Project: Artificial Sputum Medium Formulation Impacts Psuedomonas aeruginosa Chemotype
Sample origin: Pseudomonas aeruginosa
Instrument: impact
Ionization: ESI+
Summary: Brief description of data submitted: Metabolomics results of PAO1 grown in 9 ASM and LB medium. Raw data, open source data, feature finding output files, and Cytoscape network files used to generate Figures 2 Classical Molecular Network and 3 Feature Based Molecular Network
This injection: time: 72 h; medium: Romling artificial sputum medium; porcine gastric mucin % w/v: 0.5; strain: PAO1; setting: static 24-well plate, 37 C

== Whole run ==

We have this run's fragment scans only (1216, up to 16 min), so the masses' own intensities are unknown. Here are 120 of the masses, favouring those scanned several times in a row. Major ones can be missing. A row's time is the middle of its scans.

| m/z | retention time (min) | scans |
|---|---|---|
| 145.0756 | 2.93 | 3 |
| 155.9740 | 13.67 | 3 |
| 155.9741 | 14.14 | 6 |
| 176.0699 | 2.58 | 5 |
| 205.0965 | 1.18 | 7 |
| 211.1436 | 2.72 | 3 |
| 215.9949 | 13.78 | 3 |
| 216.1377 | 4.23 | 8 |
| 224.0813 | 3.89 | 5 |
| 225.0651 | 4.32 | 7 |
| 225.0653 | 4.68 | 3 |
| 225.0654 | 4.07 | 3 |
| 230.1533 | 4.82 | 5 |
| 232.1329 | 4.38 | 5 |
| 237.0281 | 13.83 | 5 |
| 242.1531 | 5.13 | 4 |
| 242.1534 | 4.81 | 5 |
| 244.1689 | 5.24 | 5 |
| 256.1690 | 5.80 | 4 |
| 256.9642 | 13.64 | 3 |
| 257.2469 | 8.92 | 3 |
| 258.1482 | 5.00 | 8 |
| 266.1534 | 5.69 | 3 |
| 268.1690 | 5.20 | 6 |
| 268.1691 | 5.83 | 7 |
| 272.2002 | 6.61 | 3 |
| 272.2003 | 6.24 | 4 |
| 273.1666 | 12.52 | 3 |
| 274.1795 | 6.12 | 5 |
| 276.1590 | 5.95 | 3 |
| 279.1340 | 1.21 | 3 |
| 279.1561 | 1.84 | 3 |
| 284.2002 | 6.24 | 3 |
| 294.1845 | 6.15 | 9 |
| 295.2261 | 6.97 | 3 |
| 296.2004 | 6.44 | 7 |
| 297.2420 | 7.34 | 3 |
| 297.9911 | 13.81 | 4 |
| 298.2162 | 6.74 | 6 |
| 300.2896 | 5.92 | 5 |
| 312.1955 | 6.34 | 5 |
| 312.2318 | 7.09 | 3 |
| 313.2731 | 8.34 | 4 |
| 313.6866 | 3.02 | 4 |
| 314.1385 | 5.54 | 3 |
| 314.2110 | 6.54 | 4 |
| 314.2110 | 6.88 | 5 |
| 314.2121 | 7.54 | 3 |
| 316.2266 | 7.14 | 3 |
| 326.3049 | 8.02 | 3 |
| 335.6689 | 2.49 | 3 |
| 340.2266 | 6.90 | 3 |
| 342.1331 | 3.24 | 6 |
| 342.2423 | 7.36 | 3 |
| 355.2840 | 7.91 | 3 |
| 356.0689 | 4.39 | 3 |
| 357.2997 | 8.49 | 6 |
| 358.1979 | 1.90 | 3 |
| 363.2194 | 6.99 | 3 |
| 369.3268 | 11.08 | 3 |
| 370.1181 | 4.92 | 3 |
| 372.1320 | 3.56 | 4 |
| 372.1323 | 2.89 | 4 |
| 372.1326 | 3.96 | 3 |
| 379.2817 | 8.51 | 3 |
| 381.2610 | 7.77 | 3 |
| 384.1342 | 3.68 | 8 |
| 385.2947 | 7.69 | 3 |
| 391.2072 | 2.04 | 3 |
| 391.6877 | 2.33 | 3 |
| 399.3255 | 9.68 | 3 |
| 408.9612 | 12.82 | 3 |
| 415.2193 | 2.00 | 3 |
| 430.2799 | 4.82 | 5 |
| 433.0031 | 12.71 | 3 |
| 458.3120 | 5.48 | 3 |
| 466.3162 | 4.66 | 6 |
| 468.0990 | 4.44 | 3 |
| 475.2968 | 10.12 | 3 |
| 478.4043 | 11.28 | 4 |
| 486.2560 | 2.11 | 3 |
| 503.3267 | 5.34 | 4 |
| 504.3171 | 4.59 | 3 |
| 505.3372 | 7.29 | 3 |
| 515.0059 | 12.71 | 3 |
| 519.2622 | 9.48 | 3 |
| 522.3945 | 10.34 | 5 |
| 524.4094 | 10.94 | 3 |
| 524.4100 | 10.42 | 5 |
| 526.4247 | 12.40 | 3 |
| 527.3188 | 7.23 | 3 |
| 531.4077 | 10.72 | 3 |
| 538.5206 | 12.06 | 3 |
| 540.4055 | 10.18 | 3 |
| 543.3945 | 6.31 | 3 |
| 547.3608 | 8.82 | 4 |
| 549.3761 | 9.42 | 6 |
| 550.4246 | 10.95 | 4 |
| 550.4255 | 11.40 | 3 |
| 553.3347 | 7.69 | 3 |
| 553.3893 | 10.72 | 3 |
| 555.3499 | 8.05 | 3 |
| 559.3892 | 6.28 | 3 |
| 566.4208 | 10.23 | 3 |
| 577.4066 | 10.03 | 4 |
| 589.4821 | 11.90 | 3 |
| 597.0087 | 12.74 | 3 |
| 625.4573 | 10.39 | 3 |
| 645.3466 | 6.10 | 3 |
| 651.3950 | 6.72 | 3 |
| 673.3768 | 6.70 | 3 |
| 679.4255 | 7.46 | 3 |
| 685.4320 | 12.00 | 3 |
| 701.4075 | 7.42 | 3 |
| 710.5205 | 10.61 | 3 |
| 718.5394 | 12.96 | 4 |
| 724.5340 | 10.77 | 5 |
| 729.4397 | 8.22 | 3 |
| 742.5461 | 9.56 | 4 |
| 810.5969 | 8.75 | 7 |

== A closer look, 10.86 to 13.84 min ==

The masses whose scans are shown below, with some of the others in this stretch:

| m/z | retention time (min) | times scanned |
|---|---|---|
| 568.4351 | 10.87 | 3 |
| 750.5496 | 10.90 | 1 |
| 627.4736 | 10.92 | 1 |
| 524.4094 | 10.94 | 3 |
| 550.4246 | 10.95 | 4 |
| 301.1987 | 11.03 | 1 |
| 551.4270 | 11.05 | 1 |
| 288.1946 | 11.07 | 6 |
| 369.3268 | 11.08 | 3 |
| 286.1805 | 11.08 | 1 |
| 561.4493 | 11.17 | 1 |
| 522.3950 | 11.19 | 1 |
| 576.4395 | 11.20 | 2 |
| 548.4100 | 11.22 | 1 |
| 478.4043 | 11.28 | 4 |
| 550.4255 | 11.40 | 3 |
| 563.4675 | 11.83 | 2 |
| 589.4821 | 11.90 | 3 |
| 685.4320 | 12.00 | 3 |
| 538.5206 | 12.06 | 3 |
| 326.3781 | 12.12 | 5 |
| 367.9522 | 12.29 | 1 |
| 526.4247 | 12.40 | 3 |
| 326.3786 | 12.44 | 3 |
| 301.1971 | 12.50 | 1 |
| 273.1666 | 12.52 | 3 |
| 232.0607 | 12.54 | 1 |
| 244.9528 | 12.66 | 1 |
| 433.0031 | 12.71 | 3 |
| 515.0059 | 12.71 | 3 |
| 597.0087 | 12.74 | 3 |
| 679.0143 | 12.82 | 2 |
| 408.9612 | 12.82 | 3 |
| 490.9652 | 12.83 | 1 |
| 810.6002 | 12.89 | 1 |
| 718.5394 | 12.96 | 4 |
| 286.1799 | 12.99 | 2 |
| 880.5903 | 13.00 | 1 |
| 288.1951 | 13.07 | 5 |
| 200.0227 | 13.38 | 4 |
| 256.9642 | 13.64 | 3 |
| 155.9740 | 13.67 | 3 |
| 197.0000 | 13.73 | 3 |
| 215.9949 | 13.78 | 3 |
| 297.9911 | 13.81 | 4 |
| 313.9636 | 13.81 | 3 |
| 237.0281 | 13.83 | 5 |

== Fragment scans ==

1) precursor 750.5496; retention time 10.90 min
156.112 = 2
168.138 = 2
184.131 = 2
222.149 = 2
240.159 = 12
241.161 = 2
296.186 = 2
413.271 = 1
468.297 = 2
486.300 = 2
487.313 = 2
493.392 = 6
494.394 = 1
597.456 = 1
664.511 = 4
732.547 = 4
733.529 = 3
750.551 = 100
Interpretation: Small ions: 156.112 C7H14N3O+. No confident formula. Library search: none.

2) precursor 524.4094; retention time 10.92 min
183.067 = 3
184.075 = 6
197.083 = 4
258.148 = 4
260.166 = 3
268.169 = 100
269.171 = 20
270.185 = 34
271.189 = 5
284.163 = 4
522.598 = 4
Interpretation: Tentative composition C34H54NO3+. Confidence 0.66.
Peak formulas, by exact mass: m/z 258.148 C16H20NO2+ | m/z 268.169 C18H22NO+ | m/z 270.185 C18H24NO+ | m/z 284.163 C18H22NO2+

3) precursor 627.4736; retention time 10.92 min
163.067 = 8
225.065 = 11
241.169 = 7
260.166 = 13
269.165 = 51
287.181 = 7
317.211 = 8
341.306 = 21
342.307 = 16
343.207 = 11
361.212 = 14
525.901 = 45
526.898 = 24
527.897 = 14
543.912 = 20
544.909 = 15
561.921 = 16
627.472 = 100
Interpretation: No confident formula. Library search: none.

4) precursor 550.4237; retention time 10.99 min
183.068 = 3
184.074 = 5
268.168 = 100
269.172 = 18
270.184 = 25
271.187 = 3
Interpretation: Tentative composition C36H56NO3+. Confidence 0.69.
Peak formulas, by exact mass: m/z 268.168 C18H22NO+ | m/z 270.184 C18H24NO+

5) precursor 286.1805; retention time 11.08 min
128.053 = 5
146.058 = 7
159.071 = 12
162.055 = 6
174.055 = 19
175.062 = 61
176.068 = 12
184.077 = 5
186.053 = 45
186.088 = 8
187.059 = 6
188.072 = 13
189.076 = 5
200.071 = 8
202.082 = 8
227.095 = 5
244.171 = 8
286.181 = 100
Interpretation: The ion is C18H24NO2+. This scan alone may not settle the call.

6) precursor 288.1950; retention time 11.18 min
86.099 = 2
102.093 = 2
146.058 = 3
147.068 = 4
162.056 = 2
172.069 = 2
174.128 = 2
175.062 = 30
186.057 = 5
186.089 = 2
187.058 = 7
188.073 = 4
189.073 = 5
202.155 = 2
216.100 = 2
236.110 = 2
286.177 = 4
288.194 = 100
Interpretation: The ion is C18H26NO2+. This scan alone may not settle the call. Confidence 0.96.
Peak formulas, by exact mass: m/z 147.068 C9H9NO+• | m/z 174.128 C12H16N+ | m/z 175.062 C10H9NO2+• | m/z 288.194 C18H26NO2+ (precursor)

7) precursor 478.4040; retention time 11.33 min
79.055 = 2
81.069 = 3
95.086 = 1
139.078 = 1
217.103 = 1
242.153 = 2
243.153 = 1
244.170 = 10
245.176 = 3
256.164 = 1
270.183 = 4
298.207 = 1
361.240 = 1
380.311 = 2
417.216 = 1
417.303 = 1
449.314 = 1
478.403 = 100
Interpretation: Small ions: 95.086 C7H11+, 81.069 C6H9+, 79.055 C6H7+. No confident formula. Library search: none.

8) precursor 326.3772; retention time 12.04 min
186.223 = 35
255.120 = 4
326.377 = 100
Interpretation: The ion is C22H48N+. This scan alone may not settle the call.

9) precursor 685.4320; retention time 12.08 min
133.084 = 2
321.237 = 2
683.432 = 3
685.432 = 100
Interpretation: The ion is C42H63NaO4P+. Another ion of the same compound would help confirm this.

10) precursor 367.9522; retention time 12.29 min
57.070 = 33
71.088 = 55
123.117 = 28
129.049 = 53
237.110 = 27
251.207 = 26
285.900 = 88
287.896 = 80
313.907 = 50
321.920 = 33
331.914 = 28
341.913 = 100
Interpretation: Likely inorganic or metal-containing ion. This scan alone may not settle the call. Confidence 0.58.

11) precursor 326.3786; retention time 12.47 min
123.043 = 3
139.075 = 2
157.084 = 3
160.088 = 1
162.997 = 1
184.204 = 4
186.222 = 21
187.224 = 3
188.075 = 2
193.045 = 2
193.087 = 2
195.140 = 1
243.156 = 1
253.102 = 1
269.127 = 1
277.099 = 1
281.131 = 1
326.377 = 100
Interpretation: Tentatively Didecyl-dimethylammonium, CCCCCCCCCC[N+](C)(C)CCCCCCCCCC or a related isomer (C22H48N, [M]+). Confidence 0.55.
Peak formulas, by exact mass: m/z 186.222 C12H28N+ | m/z 326.377 C22H48N+ (precursor)
Chance of each structure for C22H48N [M]+: 33% Didecyl-dimethylammonium, CCCCCCCCCC[N+](C)(C)CCCCCCCCCC | 67% not listed

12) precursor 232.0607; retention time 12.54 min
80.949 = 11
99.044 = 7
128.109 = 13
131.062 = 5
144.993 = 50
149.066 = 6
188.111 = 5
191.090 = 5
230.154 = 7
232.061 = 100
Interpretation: [M+Na]+ of C7H15NO4S, probably 3[N-Morpholino]propane sulfonic acid, O=S(=O)(O)CCCN1CCOCC1. This scan alone may not settle the call. Confidence 0.87.
Peak formulas, by exact mass: m/z 99.044 C5H7O2+ | m/z 144.993 C3H6NaO3S+ | m/z 232.061 C7H15NNaO4S+ (precursor)
Chance of each structure for C7H15NO4S [M+Na]+: 87% 3[N-Morpholino]propane sulfonic acid, O=S(=O)(O)CCCN1CCOCC1 | 13% not listed

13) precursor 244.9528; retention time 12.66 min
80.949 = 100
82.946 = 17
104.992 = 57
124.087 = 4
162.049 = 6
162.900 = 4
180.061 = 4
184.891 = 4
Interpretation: Likely inorganic or metal-containing ion. Confidence 0.80.

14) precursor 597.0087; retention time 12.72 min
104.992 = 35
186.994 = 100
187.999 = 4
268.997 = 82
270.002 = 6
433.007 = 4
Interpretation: Probably not a sample metabolite as such: salt cluster ion, C14H21O14Na8+. Confidence 0.85.

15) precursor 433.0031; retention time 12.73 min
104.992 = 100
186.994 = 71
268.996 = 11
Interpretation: Probably not a sample metabolite as such: salt cluster ion, C10H15O10Na6+. Confidence 0.87.

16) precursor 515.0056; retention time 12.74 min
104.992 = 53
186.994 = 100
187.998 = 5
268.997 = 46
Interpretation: Candidate ion formulas, none certain: C18H15N2O12S2+ 0.33. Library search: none.

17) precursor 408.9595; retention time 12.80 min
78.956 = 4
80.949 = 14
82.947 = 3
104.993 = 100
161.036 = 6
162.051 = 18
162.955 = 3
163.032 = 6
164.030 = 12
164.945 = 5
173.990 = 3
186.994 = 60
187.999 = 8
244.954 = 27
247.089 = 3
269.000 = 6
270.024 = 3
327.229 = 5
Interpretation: Probably not a sample metabolite as such: salt cluster ion, C8H12O8ClNa6+. Confidence 0.94.

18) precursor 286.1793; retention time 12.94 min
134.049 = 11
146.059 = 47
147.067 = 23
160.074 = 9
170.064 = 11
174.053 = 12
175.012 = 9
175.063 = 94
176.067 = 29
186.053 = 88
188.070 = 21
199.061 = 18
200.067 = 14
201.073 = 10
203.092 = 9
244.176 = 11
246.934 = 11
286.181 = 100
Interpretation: The ion is C18H24NO2+. This scan alone may not settle the call.

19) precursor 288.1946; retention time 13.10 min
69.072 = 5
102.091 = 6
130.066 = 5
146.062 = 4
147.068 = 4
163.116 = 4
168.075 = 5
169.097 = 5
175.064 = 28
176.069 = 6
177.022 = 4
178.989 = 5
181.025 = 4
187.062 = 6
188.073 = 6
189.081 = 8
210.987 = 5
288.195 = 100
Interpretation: The ion is C18H26NO2+.

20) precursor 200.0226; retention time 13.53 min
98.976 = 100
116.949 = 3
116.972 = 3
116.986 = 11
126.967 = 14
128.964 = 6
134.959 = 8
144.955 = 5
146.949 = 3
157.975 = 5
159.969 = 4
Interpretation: Likely inorganic or metal-containing ion. Confidence 0.80.

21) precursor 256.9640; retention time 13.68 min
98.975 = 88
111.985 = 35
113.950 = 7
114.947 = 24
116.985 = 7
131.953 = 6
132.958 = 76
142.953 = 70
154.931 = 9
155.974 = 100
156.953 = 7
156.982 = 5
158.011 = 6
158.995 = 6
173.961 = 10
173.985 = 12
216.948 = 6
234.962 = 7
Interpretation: Likely inorganic or metal-containing ion. Confidence 0.80.

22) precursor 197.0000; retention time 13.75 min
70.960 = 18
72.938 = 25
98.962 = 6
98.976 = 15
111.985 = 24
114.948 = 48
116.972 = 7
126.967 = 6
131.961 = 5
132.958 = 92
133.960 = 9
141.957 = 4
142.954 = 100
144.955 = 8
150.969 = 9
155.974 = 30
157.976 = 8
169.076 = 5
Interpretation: Likely inorganic or metal-containing ion. Confidence 0.80.

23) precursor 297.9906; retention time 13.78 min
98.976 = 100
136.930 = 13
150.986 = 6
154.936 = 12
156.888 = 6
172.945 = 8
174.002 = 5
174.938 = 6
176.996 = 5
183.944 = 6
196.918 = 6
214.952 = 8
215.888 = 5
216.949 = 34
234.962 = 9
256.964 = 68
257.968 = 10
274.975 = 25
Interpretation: Likely inorganic or metal-containing ion. Confidence 0.80.

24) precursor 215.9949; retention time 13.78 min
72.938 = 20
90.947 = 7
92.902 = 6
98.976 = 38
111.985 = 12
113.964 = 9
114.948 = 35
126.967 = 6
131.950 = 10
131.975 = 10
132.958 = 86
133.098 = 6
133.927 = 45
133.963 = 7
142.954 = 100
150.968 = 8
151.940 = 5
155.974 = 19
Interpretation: Likely inorganic or metal-containing ion. Confidence 0.80.

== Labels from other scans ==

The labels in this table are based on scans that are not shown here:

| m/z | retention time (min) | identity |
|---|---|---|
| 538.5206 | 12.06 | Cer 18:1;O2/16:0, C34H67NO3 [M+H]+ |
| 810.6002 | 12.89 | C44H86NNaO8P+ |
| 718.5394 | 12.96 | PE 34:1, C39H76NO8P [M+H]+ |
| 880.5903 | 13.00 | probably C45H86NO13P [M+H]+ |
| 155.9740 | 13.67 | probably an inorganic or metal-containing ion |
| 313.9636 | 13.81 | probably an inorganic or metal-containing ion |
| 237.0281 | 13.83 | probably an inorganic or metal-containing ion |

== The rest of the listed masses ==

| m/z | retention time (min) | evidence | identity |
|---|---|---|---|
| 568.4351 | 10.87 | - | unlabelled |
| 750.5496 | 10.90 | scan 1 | unlabelled |
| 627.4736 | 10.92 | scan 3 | unlabelled |
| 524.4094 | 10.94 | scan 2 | tentatively C34H54NO3+ |
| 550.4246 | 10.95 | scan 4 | tentatively C36H56NO3+ |
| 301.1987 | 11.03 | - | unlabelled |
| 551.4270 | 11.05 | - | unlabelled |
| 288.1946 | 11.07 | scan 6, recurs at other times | probably C18H26NO2+ (perhaps background, or a peak's tail) |
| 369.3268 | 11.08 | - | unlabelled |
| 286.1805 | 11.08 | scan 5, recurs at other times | probably C18H24NO2+ (perhaps background, or a peak's tail) |
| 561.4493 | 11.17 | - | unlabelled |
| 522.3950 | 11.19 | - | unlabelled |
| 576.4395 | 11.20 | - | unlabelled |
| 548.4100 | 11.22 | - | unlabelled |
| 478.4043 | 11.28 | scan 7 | unlabelled |
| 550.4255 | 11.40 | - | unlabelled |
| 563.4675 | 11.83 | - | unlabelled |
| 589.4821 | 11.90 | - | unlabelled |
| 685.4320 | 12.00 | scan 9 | probably C42H63NaO4P+ |
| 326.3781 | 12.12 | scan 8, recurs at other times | probably C22H48N+ (perhaps background, or a peak's tail) |
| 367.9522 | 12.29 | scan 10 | probably an inorganic or metal-containing ion |
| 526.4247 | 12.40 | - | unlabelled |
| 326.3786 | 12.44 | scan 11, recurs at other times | tentatively Didecyl-dimethylammonium or an isomer, C22H48N [M]+, usually a lab contaminant (perhaps background, or a peak's tail) |
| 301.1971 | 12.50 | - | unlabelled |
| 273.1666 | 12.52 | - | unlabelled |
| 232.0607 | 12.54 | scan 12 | likely 3[N-Morpholino]propane sulfonic acid, C7H15NO4S [M+Na]+, usually a lab contaminant |
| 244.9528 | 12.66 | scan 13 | probably an inorganic or metal-containing ion |
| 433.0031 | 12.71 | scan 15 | probably a salt cluster ion |
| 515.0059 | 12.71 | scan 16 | unlabelled |
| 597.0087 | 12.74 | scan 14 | probably a salt cluster ion |
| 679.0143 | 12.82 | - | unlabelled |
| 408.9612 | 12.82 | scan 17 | probably a salt cluster ion |
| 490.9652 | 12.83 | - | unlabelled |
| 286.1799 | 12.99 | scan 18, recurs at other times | probably C18H24NO2+ (perhaps background, or a peak's tail) |
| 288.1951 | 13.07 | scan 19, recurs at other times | probably C18H26NO2+ (perhaps background, or a peak's tail) |
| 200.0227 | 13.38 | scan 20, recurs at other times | probably an inorganic or metal-containing ion (perhaps background, or a peak's tail) |
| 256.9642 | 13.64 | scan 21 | probably an inorganic or metal-containing ion |
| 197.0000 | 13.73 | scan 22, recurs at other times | probably an inorganic or metal-containing ion (perhaps background, or a peak's tail) |
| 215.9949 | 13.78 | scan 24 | probably an inorganic or metal-containing ion |
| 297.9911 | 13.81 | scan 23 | probably an inorganic or metal-containing ion |